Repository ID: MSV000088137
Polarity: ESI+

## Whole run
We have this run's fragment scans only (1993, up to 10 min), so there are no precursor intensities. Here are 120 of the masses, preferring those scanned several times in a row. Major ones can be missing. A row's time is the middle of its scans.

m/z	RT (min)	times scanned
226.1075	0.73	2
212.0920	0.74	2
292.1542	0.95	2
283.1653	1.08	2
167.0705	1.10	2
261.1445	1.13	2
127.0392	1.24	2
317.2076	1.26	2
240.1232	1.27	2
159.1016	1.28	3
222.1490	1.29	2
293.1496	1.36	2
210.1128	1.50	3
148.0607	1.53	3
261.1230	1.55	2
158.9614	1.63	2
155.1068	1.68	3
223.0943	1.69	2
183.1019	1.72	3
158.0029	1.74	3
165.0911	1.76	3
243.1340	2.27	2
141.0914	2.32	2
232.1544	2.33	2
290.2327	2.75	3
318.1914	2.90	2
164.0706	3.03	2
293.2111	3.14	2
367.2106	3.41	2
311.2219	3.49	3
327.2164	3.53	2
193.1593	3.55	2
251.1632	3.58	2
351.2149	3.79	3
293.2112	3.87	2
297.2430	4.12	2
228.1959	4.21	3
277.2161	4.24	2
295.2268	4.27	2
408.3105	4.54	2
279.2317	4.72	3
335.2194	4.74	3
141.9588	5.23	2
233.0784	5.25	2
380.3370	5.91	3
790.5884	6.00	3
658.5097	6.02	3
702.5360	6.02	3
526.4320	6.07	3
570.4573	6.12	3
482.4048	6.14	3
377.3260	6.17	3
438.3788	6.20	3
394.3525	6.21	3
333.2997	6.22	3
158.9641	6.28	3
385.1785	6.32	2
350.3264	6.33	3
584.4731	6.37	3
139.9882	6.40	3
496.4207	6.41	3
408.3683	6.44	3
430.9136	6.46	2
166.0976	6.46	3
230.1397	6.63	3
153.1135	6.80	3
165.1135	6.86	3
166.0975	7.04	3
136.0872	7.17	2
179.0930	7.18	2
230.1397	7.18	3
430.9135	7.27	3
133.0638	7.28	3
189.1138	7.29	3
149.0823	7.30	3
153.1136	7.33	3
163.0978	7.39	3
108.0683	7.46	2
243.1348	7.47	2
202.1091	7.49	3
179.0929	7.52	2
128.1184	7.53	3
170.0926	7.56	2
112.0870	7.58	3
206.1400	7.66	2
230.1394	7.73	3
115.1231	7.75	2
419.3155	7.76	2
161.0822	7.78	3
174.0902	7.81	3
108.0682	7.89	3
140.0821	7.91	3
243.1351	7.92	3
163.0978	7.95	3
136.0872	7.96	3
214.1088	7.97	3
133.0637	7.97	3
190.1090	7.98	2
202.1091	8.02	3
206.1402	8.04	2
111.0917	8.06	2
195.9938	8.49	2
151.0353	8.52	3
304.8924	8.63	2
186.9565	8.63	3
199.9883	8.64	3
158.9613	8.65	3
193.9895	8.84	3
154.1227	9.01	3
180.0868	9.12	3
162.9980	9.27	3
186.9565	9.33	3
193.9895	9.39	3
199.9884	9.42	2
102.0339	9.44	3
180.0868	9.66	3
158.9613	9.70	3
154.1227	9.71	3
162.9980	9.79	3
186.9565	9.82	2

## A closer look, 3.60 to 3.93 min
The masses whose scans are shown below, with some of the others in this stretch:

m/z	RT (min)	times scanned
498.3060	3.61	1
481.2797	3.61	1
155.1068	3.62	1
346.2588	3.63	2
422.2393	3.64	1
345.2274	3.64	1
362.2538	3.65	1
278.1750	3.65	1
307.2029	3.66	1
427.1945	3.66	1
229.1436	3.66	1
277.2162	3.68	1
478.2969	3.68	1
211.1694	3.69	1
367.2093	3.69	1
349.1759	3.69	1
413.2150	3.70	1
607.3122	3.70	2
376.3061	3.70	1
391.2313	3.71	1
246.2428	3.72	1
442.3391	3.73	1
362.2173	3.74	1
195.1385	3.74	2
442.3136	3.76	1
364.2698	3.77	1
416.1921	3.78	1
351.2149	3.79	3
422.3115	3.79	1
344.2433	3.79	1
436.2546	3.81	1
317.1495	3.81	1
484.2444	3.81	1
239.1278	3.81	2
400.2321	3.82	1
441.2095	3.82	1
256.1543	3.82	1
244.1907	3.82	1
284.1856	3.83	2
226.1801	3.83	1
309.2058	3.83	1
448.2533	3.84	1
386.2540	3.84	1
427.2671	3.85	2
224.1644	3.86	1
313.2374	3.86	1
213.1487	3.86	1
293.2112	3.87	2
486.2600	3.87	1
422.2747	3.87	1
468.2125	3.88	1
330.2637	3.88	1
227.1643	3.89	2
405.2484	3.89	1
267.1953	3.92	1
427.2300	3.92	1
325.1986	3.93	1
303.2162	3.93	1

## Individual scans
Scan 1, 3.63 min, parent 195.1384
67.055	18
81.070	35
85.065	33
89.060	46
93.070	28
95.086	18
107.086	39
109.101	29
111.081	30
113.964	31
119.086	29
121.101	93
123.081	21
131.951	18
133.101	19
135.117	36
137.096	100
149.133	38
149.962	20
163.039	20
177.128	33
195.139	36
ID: Losses from the precursor: H2O to 177.128, CH2O2 to 149.133, C2H4O2 to 135.117. By mass alone: 149.133 C11H17+, 137.096 C9H13O+, 135.117 C10H15+, 133.101 C10H13+, 123.081 C8H11O+, 121.101 C9H13+, 119.086 C9H11+, 111.081 C7H11O+, 109.101 C8H13+, 107.086 C8H11+, 95.086 C7H11+, 93.070 C7H9+, 89.060 C4H9O2+, 85.065 C5H9O+, 81.070 C6H9+, 67.055 C5H7+. Often a marker: 89.060 (polyethylene glycol unit); isomers are possible. Formula: undetermined. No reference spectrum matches.

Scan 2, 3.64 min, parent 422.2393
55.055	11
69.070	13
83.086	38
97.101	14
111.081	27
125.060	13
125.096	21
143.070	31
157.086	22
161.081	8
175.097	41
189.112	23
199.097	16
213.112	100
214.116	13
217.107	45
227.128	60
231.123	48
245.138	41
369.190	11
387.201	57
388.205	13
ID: Tentative composition C19H36NO9+.
Assigned peaks: m/z 55.055 C4H7+ | m/z 69.070 C5H9+ | m/z 83.086 C6H11+ | m/z 97.101 C7H13+ | m/z 111.081 C7H11O+ | m/z 125.060 C7H9O2+ | m/z 125.096 C8H13O+ | m/z 143.070 C7H11O3+ | m/z 157.086 C8H13O3+ | m/z 161.081 C7H13O4+ | m/z 175.097 C8H15O4+ | m/z 189.112 C9H17O4+ | m/z 199.097 C10H15O4+ | m/z 213.112 C11H17O4+ | m/z 217.107 C10H17O5+ | m/z 227.128 C12H19O4+ | m/z 231.123 C11H19O5+ | m/z 245.138 C12H21O5+ | m/z 369.190 C19H29O7+ | m/z 387.201 C19H31O8+

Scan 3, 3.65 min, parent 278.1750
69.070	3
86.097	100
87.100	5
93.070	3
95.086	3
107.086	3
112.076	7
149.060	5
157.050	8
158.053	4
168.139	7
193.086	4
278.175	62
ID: [M+H]+ of C16H23NO3, probably O=C(CCCCc1ccc(O)c(O)c1)N1CCCCC1. Class: Piperidines.
Assigned peaks: m/z 86.097 C5H12N+ | m/z 112.076 C6H10NO+ | m/z 149.060 C9H9O2+ | m/z 168.139 C10H18NO+ | m/z 278.175 C16H24NO3+ (precursor)
Candidates for C16H23NO3 [M+H]+, with the chance of each: O=C(CCCCc1ccc(O)c(O)c1)N1CCCCC1 (0.77) | not listed (0.23)

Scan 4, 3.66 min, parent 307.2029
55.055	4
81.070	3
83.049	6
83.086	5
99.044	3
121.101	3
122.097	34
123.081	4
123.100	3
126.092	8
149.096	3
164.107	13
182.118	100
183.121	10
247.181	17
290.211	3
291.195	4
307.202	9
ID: Tentative composition C17H27N2O3+.
Assigned peaks: m/z 83.049 C5H7O+ | m/z 83.086 C6H11+ | m/z 122.097 C8H12N+ | m/z 126.092 C7H12NO+ | m/z 164.107 C10H14NO+ | m/z 182.118 C10H16NO2+ | m/z 247.181 C15H23N2O+ | m/z 307.202 C17H27N2O3+ (precursor)

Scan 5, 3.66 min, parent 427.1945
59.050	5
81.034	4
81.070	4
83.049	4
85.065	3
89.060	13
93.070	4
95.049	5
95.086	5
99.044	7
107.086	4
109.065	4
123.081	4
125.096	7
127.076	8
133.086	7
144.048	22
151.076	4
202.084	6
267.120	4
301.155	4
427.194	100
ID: C19H32NaO9+; most likely C19H32O9 as [M+Na]+. No structure assigned. A better scan would help confirm this.
Assigned peaks: m/z 59.050 C3H7O+ | m/z 81.034 C5H5O+ | m/z 81.070 C6H9+ | m/z 83.049 C5H7O+ | m/z 85.065 C5H9O+ | m/z 89.060 C4H9O2+ | m/z 93.070 C7H9+ | m/z 95.049 C6H7O+ | m/z 95.086 C7H11+ | m/z 99.044 C5H7O2+ | m/z 107.086 C8H11+ | m/z 109.065 C7H9O+ | m/z 123.081 C8H11O+ | m/z 125.096 C8H13O+ | m/z 127.076 C7H11O2+ | m/z 133.086 C6H13O3+ | m/z 151.076 C9H11O2+ | m/z 267.120 C12H20NaO5+ | m/z 427.194 C19H32NaO9+ (precursor)

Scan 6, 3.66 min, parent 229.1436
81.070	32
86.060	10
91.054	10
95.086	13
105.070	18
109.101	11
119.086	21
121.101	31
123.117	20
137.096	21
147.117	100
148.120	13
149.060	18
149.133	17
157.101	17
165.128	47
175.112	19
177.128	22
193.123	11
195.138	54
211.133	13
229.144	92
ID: Tentatively the lipid FA 12:2;O2 (C12H20O4, [M+H]+).
Assigned peaks: m/z 81.070 C6H9+ | m/z 91.054 C7H7+ | m/z 95.086 C7H11+ | m/z 105.070 C8H9+ | m/z 109.101 C8H13+ | m/z 119.086 C9H11+ | m/z 121.101 C9H13+ | m/z 123.117 C9H15+ | m/z 137.096 C9H13O+ | m/z 147.117 C11H15+ | m/z 149.060 C9H9O2+ | m/z 149.133 C11H17+ | m/z 157.101 C12H13+ | m/z 165.128 C11H17O+ | m/z 175.112 C12H15O+ | m/z 193.123 C12H17O2+ | m/z 211.133 C12H19O3+ | m/z 229.144 C12H21O4+ (precursor)

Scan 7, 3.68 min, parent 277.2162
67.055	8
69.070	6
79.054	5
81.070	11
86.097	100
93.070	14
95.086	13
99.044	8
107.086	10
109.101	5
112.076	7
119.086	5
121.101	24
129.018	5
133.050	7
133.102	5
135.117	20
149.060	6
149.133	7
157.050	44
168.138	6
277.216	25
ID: By mass alone: 149.133 C11H17+, 135.117 C10H15+, 133.102 C10H13+, 121.101 C9H13+, 109.101 C8H13+, 107.086 C8H11+, 99.044 C5H7O2+, 95.086 C7H11+, 93.070 C7H9+, 86.097 C5H12N+, 81.070 C6H9+, 79.054 C6H7+, 69.070 C5H9+, 67.055 C5H7+. Often a marker: 86.097 (leucine or isoleucine immonium); isomers are possible. Formula: undetermined. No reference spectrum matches.

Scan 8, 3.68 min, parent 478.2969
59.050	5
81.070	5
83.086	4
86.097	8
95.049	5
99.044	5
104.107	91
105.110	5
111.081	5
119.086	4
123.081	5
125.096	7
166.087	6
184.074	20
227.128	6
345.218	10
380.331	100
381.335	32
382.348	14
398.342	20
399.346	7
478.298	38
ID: Tentative composition C27H44NO4S+. A better scan would help confirm this.
Assigned peaks: m/z 59.050 C3H7O+ | m/z 81.070 C6H9+ | m/z 83.086 C6H11+ | m/z 86.097 C5H12N+ | m/z 95.049 C6H7O+ | m/z 99.044 C5H7O2+ | m/z 104.107 C5H14NO+ | m/z 111.081 C7H11O+ | m/z 119.086 C9H11+ | m/z 123.081 C8H11O+ | m/z 125.096 C8H13O+ | m/z 166.087 C9H12NO2+ | m/z 227.128 C12H19O4+ | m/z 380.331 C27H42N+ | m/z 382.348 C27H44N+ | m/z 398.342 C27H44NO+ | m/z 478.298 C27H44NO4S+ (precursor)

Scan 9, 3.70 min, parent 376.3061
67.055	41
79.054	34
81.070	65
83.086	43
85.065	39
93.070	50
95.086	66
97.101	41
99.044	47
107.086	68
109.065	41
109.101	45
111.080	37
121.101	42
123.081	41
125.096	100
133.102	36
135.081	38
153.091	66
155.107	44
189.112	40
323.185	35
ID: Tentative composition C20H42NO5+.
Assigned peaks: m/z 67.055 C5H7+ | m/z 79.054 C6H7+ | m/z 81.070 C6H9+ | m/z 83.086 C6H11+ | m/z 85.065 C5H9O+ | m/z 93.070 C7H9+ | m/z 95.086 C7H11+ | m/z 97.101 C7H13+ | m/z 99.044 C5H7O2+ | m/z 107.086 C8H11+ | m/z 109.065 C7H9O+ | m/z 109.101 C8H13+ | m/z 111.080 C7H11O+ | m/z 121.101 C9H13+ | m/z 123.081 C8H11O+ | m/z 125.096 C8H13O+ | m/z 133.102 C10H13+ | m/z 135.081 C9H11O+ | m/z 153.091 C9H13O2+ | m/z 155.107 C9H15O2+ | m/z 189.112 C9H17O4+

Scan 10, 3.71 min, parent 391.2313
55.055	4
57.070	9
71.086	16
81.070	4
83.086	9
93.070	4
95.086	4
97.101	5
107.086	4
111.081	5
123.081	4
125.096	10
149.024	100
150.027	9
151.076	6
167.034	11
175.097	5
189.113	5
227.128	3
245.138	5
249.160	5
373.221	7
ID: Tentative composition C19H35O8+.
Assigned peaks: m/z 57.070 C4H9+ | m/z 71.086 C5H11+ | m/z 83.086 C6H11+ | m/z 97.101 C7H13+ | m/z 111.081 C7H11O+ | m/z 123.081 C8H11O+ | m/z 125.096 C8H13O+ | m/z 149.024 C8H5O3+ | m/z 151.076 C9H11O2+ | m/z 167.034 C8H7O4+ | m/z 175.097 C8H15O4+ | m/z 189.113 C9H17O4+ | m/z 245.138 C12H21O5+ | m/z 373.221 C19H33O7+

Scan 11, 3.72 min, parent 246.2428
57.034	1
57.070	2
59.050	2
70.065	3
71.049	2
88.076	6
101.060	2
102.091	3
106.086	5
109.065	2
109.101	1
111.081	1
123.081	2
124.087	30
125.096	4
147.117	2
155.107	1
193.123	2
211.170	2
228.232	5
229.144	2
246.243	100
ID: Composition C14H32NO2+; not identified further.

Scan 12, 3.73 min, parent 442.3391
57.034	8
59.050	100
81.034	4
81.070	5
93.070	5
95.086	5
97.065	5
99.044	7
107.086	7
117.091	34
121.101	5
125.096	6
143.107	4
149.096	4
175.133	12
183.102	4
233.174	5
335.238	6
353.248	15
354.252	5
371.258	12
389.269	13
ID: [M+NH4]+ of C21H44O8; best candidate, uncertain: PPG (7), CC(O)COC(C)COC(C)COC(C)COC(C)COC(C)COC(C)CO. Class: Organooxygen compounds. A better scan would help confirm this.
Assigned peaks: m/z 57.034 C3H5O+ | m/z 59.050 C3H7O+ | m/z 81.070 C6H9+ | m/z 93.070 C7H9+ | m/z 95.086 C7H11+ | m/z 97.065 C6H9O+ | m/z 99.044 C5H7O2+ | m/z 107.086 C8H11+ | m/z 117.091 C6H13O2+ | m/z 121.101 C9H13+ | m/z 125.096 C8H13O+ | m/z 143.107 C8H15O2+ | m/z 149.096 C10H13O+ | m/z 175.133 C9H19O3+ | m/z 183.102 C10H15O3+ | m/z 233.174 C12H25O4+
Candidates for C21H44O8 [M+NH4]+, with the chance of each: PPG (7), CC(O)COC(C)COC(C)COC(C)COC(C)COC(C)COC(C)CO (0.60) | CC(O)COCC(C)OCC(C)OCC(C)OCC(C)OCC(C)OCC(C)O (0.05) | not listed (0.35)

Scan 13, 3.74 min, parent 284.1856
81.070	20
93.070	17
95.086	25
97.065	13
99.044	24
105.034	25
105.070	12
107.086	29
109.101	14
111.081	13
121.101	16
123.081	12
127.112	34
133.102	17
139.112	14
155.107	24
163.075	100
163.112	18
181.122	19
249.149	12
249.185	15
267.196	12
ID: C15H26NO4+; most likely C15H22O4 as [M+NH4]+. No structure assigned.
Assigned peaks: m/z 81.070 C6H9+ | m/z 93.070 C7H9+ | m/z 95.086 C7H11+ | m/z 97.065 C6H9O+ | m/z 99.044 C5H7O2+ | m/z 105.034 C7H5O+ | m/z 105.070 C8H9+ | m/z 107.086 C8H11+ | m/z 109.101 C8H13+ | m/z 111.081 C7H11O+ | m/z 121.101 C9H13+ | m/z 123.081 C8H11O+ | m/z 127.112 C8H15O+ | m/z 133.102 C10H13+ | m/z 139.112 C9H15O+ | m/z 155.107 C9H15O2+ | m/z 163.112 C11H15O+ | m/z 181.122 C11H17O2+ | m/z 249.149 C15H21O3+

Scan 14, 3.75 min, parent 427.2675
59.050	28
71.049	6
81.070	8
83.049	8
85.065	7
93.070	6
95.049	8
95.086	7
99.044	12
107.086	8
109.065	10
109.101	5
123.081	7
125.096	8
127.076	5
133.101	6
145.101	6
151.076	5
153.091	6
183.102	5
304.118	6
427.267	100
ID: By mass alone: 145.101 C11H13+, 133.101 C10H13+, 127.076 C7H11O2+, 125.096 C8H13O+, 123.081 C8H11O+, 109.101 C8H13+, 109.065 C7H9O+, 107.086 C8H11+, 99.044 C5H7O2+, 95.086 C7H11+, 95.049 C6H7O+, 93.070 C7H9+, 85.065 C5H9O+, 83.049 C5H7O+, 81.070 C6H9+, 71.049 C4H7O+, 59.050 C3H7O+. Formula: undetermined. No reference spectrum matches.

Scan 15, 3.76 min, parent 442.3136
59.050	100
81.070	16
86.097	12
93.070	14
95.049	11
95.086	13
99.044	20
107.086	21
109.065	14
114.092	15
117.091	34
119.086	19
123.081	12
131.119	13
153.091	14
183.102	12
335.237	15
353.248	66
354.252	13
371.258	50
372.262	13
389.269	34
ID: By mass alone: 153.091 C9H13O2+, 131.119 C6H15N2O+, 123.081 C8H11O+, 119.086 C9H11+, 117.091 C6H13O2+, 114.092 C6H12NO+, 109.065 C7H9O+, 107.086 C8H11+, 99.044 C5H7O2+, 95.086 C7H11+, 95.049 C6H7O+, 93.070 C7H9+, 86.097 C5H12N+, 81.070 C6H9+, 59.050 C3H7O+. Formula: undetermined. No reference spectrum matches.

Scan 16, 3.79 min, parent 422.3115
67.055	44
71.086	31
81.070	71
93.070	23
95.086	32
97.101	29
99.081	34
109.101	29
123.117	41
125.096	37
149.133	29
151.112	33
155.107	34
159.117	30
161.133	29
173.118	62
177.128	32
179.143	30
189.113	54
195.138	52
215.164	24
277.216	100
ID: Probably MG 18:1;O3, C21H40O7, as [M+NH4]+.
Assigned peaks: m/z 67.055 C5H7+ | m/z 71.086 C5H11+ | m/z 81.070 C6H9+ | m/z 93.070 C7H9+ | m/z 95.086 C7H11+ | m/z 97.101 C7H13+ | m/z 99.081 C6H11O+ | m/z 109.101 C8H13+ | m/z 123.117 C9H15+ | m/z 125.096 C8H13O+ | m/z 149.133 C11H17+ | m/z 151.112 C10H15O+ | m/z 155.107 C9H15O2+ | m/z 159.117 C12H15+ | m/z 161.133 C12H17+ | m/z 173.118 C9H17O3+ | m/z 177.128 C12H17O+ | m/z 179.143 C12H19O+ | m/z 189.113 C9H17O4+ | m/z 195.138 C12H19O2+ | m/z 215.164 C12H23O3+ | m/z 277.216 C18H29O2+

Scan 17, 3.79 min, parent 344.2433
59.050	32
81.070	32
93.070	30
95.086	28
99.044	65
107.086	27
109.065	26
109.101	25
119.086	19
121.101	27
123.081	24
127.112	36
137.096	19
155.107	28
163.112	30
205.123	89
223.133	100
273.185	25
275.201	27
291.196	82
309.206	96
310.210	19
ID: C18H34NO5+; most likely C18H30O5 as [M+NH4]+. No structure assigned.
Assigned peaks: m/z 59.050 C3H7O+ | m/z 81.070 C6H9+ | m/z 93.070 C7H9+ | m/z 95.086 C7H11+ | m/z 99.044 C5H7O2+ | m/z 107.086 C8H11+ | m/z 109.065 C7H9O+ | m/z 109.101 C8H13+ | m/z 119.086 C9H11+ | m/z 121.101 C9H13+ | m/z 123.081 C8H11O+ | m/z 127.112 C8H15O+ | m/z 137.096 C9H13O+ | m/z 155.107 C9H15O2+ | m/z 163.112 C11H15O+ | m/z 273.185 C18H25O2+ | m/z 291.196 C18H27O3+ | m/z 309.206 C18H29O4+

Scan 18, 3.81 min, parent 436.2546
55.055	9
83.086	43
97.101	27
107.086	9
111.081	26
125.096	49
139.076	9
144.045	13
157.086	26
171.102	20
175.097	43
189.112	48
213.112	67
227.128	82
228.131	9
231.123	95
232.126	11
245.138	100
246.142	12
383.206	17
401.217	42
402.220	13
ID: Tentative composition C20H38NO9+.
Assigned peaks: m/z 55.055 C4H7+ | m/z 83.086 C6H11+ | m/z 97.101 C7H13+ | m/z 107.086 C8H11+ | m/z 111.081 C7H11O+ | m/z 125.096 C8H13O+ | m/z 139.076 C8H11O2+ | m/z 157.086 C8H13O3+ | m/z 171.102 C9H15O3+ | m/z 175.097 C8H15O4+ | m/z 189.112 C9H17O4+ | m/z 213.112 C11H17O4+ | m/z 227.128 C12H19O4+ | m/z 231.123 C11H19O5+ | m/z 245.138 C12H21O5+ | m/z 383.206 C20H31O7+ | m/z 401.217 C20H33O8+

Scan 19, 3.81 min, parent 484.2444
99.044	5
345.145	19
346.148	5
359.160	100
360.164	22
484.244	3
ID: C26H34N3O6+; most likely C26H33N3O6 as [M+H]+. No structure assigned. A better scan would help confirm this.
Assigned peaks: m/z 99.044 C5H7O2+ | m/z 345.145 C18H21N2O5+ | m/z 359.160 C19H23N2O5+ | m/z 484.244 C26H34N3O6+ (precursor)

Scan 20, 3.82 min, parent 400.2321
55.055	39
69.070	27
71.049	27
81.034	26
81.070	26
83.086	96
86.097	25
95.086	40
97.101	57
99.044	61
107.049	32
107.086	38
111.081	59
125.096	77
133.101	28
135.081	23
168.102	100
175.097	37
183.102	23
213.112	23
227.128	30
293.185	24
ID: Tentative composition C20H34NO7+. A better scan would help confirm this.
Assigned peaks: m/z 55.055 C4H7+ | m/z 69.070 C5H9+ | m/z 71.049 C4H7O+ | m/z 81.034 C5H5O+ | m/z 81.070 C6H9+ | m/z 83.086 C6H11+ | m/z 95.086 C7H11+ | m/z 97.101 C7H13+ | m/z 99.044 C5H7O2+ | m/z 107.049 C7H7O+ | m/z 107.086 C8H11+ | m/z 111.081 C7H11O+ | m/z 125.096 C8H13O+ | m/z 133.101 C10H13+ | m/z 135.081 C9H11O+ | m/z 168.102 C9H14NO2+ | m/z 175.097 C8H15O4+ | m/z 183.102 C10H15O3+ | m/z 213.112 C11H17O4+ | m/z 227.128 C12H19O4+

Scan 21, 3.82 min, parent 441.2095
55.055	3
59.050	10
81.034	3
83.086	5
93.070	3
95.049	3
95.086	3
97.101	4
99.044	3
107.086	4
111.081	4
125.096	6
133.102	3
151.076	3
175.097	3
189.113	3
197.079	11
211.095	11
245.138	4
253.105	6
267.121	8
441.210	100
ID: By mass alone: 133.102 C10H13+, 125.096 C8H13O+, 111.081 C7H11O+, 107.086 C8H11+, 99.044 C5H7O2+, 97.101 C7H13+, 95.086 C7H11+, 95.049 C6H7O+, 93.070 C7H9+, 83.086 C6H11+, 81.034 C5H5O+, 59.050 C3H7O+, 55.055 C4H7+. Formula: undetermined. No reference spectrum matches.

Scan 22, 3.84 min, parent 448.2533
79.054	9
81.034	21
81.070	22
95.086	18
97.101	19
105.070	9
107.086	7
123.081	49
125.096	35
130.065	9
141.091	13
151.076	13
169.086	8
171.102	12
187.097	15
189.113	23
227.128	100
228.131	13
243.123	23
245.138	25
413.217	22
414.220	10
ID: Tentative composition C21H38NO9+.
Assigned peaks: m/z 79.054 C6H7+ | m/z 81.034 C5H5O+ | m/z 81.070 C6H9+ | m/z 95.086 C7H11+ | m/z 97.101 C7H13+ | m/z 105.070 C8H9+ | m/z 107.086 C8H11+ | m/z 123.081 C8H11O+ | m/z 125.096 C8H13O+ | m/z 141.091 C8H13O2+ | m/z 151.076 C9H11O2+ | m/z 169.086 C9H13O3+ | m/z 171.102 C9H15O3+ | m/z 187.097 C9H15O4+ | m/z 189.113 C9H17O4+ | m/z 227.128 C12H19O4+ | m/z 243.123 C12H19O5+ | m/z 245.138 C12H21O5+ | m/z 413.217 C21H33O8+

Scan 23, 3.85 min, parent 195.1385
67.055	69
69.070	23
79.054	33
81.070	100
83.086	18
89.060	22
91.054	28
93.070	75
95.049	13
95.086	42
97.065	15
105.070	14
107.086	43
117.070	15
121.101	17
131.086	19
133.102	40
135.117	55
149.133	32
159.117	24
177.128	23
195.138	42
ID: Composition C12H19O2+; not identified further.
Assigned peaks: m/z 67.055 C5H7+ | m/z 69.070 C5H9+ | m/z 79.054 C6H7+ | m/z 81.070 C6H9+ | m/z 83.086 C6H11+ | m/z 91.054 C7H7+ | m/z 93.070 C7H9+ | m/z 95.049 C6H7O+ | m/z 95.086 C7H11+ | m/z 97.065 C6H9O+ | m/z 105.070 C8H9+ | m/z 107.086 C8H11+ | m/z 117.070 C9H9+ | m/z 121.101 C9H13+ | m/z 131.086 C10H11+ | m/z 133.102 C10H13+ | m/z 135.117 C10H15+ | m/z 149.133 C11H17+ | m/z 159.117 C12H15+ | m/z 177.128 C12H17O+ | m/z 195.138 C12H19O2+ (precursor)

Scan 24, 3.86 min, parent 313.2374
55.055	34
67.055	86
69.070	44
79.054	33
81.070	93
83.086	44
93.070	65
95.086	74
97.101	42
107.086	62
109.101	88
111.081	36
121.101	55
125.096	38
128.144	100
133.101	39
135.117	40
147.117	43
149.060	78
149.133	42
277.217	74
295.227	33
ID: C18H33O4+; most likely C18H32O4 as [M+H]+. No structure assigned.
Assigned peaks: m/z 55.055 C4H7+ | m/z 67.055 C5H7+ | m/z 69.070 C5H9+ | m/z 79.054 C6H7+ | m/z 81.070 C6H9+ | m/z 83.086 C6H11+ | m/z 93.070 C7H9+ | m/z 95.086 C7H11+ | m/z 97.101 C7H13+ | m/z 107.086 C8H11+ | m/z 109.101 C8H13+ | m/z 111.081 C7H11O+ | m/z 121.101 C9H13+ | m/z 125.096 C8H13O+ | m/z 133.101 C10H13+ | m/z 135.117 C10H15+ | m/z 147.117 C11H15+ | m/z 149.060 C9H9O2+ | m/z 149.133 C11H17+ | m/z 277.217 C18H29O2+ | m/z 295.227 C18H31O3+

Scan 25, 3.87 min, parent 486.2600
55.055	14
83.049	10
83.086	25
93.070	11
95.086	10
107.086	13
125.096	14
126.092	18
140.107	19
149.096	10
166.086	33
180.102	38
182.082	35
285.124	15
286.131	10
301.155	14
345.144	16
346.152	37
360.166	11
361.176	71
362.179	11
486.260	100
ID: C26H36N3O6+; most likely C26H35N3O6 as [M+H]+. No structure assigned.
Assigned peaks: m/z 55.055 C4H7+ | m/z 83.049 C5H7O+ | m/z 83.086 C6H11+ | m/z 93.070 C7H9+ | m/z 95.086 C7H11+ | m/z 107.086 C8H11+ | m/z 125.096 C8H13O+ | m/z 126.092 C7H12NO+ | m/z 140.107 C8H14NO+ | m/z 149.096 C10H13O+ | m/z 166.086 C9H12NO2+ | m/z 180.102 C10H14NO2+ | m/z 182.082 C9H12NO3+ | m/z 285.124 C16H17N2O3+ | m/z 286.131 C16H18N2O3+• | m/z 301.155 C17H21N2O3+ | m/z 345.144 C18H21N2O5+ | m/z 346.152 C18H22N2O5+• | m/z 361.176 C19H25N2O5+ | m/z 486.260 C26H36N3O6+ (precursor)

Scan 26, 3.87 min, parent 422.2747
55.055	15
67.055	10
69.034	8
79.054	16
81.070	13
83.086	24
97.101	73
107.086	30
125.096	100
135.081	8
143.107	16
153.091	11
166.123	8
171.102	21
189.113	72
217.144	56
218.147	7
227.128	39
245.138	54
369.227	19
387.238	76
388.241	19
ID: Tentative composition C20H40NO8+.
Assigned peaks: m/z 55.055 C4H7+ | m/z 67.055 C5H7+ | m/z 69.034 C4H5O+ | m/z 79.054 C6H7+ | m/z 81.070 C6H9+ | m/z 83.086 C6H11+ | m/z 97.101 C7H13+ | m/z 107.086 C8H11+ | m/z 125.096 C8H13O+ | m/z 135.081 C9H11O+ | m/z 143.107 C8H15O2+ | m/z 153.091 C9H13O2+ | m/z 166.123 C10H16NO+ | m/z 171.102 C9H15O3+ | m/z 189.113 C9H17O4+ | m/z 217.144 C11H21O4+ | m/z 227.128 C12H19O4+ | m/z 245.138 C12H21O5+ | m/z 369.227 C20H33O6+ | m/z 387.238 C20H35O7+

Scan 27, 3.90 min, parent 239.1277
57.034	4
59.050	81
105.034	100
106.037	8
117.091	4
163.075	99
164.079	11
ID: C13H19O4+; most likely C13H18O4 as [M+H]+. No structure assigned. Class: Benzene and substituted derivatives.
Assigned peaks: m/z 57.034 C3H5O+ | m/z 59.050 C3H7O+ | m/z 105.034 C7H5O+ | m/z 163.075 C10H11O2+
Candidates for C13H18O4 [M+H]+, with the chance of each: 1-(1-hydroxypropan-2-yloxy)propan-2-yl benzoate, CC(CO)OCC(C)OC(=O)c1ccccc1 (0.05) | 3-(3-hydroxypropoxy)propyl benzoate, O=C(OCCCOCCCO)c1ccccc1 (0.04) | 1-(2-hydroxypropoxy)propan-2-yl benzoate, CC(O)COCC(C)OC(=O)c1ccccc1 (0.03) | not listed (0.88)

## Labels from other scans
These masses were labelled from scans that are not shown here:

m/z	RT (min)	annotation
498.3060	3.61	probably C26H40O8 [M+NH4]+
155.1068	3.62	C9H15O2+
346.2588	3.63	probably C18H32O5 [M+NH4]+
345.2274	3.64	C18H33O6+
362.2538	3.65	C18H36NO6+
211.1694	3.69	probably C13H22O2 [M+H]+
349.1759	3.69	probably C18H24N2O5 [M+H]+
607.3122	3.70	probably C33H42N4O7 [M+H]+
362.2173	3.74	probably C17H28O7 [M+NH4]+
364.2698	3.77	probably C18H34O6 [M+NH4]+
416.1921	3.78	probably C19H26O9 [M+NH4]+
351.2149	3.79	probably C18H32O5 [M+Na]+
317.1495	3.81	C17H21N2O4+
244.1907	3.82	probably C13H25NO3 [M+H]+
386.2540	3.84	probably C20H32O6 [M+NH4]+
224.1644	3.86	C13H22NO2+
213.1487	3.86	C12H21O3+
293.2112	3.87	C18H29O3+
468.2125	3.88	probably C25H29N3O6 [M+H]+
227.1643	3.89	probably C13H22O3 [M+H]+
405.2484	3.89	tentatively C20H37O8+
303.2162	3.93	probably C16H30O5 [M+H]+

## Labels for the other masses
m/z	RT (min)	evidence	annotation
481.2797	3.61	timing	probably [M+H]+ of the molecule that gives 498.3060 (C26H40O8)
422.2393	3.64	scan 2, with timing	probably [M+NH4]+ of the molecule that gives 427.1945 (C19H32O9)
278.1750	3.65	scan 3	likely O=C(CCCCc1ccc(O)c(O)c1)N1CCCCC1, C16H23NO3 [M+H]+
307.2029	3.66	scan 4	tentatively C17H27N2O3+
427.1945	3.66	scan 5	probably C19H32O9 [M+Na]+
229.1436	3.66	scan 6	tentatively FA 12:2;O2, C12H20O4 [M+H]+
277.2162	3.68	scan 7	unlabelled
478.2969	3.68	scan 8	tentatively C27H44NO4S+
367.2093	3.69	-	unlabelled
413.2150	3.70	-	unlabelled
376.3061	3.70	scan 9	tentatively C20H42NO5+
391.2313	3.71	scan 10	tentatively C19H35O8+
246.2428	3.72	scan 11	probably C14H32NO2+
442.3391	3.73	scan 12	tentatively PPG (7), C21H44O8 [M+NH4]+, usually a lab contaminant
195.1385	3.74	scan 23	C12H19O2+
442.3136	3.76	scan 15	unlabelled
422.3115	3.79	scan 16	likely MG 18:1;O3, C21H40O7 [M+NH4]+
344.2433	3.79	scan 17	probably C18H30O5 [M+NH4]+
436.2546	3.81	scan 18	tentatively C20H38NO9+
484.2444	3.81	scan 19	probably C26H33N3O6 [M+H]+
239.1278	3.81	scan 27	probably C13H18O4 [M+H]+
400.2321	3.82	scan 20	tentatively C20H34NO7+
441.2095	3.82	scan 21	unlabelled
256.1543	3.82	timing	probably [M+NH4]+ of the molecule that gives 239.1278 (C13H18O4)
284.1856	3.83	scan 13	probably C15H22O4 [M+NH4]+
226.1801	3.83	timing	probably [M+H-H2O]+ of the molecule that gives 244.1907 (C13H25NO3)
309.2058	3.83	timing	probably [M+H-H2O]+ of the molecule that gives 344.2433 (C18H30O5)
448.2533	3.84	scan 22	tentatively C21H38NO9+
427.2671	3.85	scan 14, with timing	probably [M+Na]+ of the molecule that gives 422.3115 (likely MG 18:1;O3)
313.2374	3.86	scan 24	probably C18H32O4 [M+H]+
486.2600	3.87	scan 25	probably C26H35N3O6 [M+H]+
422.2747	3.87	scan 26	tentatively C20H40NO8+
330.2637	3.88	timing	probably [M+NH4]+ of the molecule that gives 313.2374 (C18H32O4)
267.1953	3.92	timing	probably [M+H-2H2O]+ of the molecule that gives 303.2162 (C16H30O5)
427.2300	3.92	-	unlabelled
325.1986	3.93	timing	probably [M+Na]+ of the molecule that gives 303.2162 (C16H30O5)

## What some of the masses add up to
- At 3.61 min, 2 masses probably come from one molecule, C26H40O8: 498.3060 [M+NH4]+ and 481.2797 [M+H]+.
- At 3.66 min, 2 masses probably come from one molecule, C19H32O9: 427.1945 [M+Na]+ and 422.2393 [M+NH4]+.
- At 3.79 min, 2 masses probably come from one molecule, likely MG 18:1;O3 (C21H40O7): 422.3115 [M+NH4]+ and 427.2671 [M+Na]+.
- At 3.79 min, 2 masses probably come from one molecule, C18H30O5: 344.2433 [M+NH4]+ and 309.2058 [M+H-H2O]+.
- At 3.81 min, 2 masses probably come from one molecule, C13H18O4: 239.1278 [M+H]+ and 256.1543 [M+NH4]+.
- At 3.82 min, 2 masses probably come from one molecule, C13H25NO3: 244.1907 [M+H]+ and 226.1801 [M+H-H2O]+.
- At 3.86 min, 2 masses probably come from one molecule, C18H32O4: 313.2374 [M+H]+ and 330.2637 [M+NH4]+.
- At 3.93 min, 3 masses probably come from one molecule, C16H30O5: 303.2162 [M+H]+, 325.1986 [M+Na]+ and 267.1953 [M+H-2H2O]+.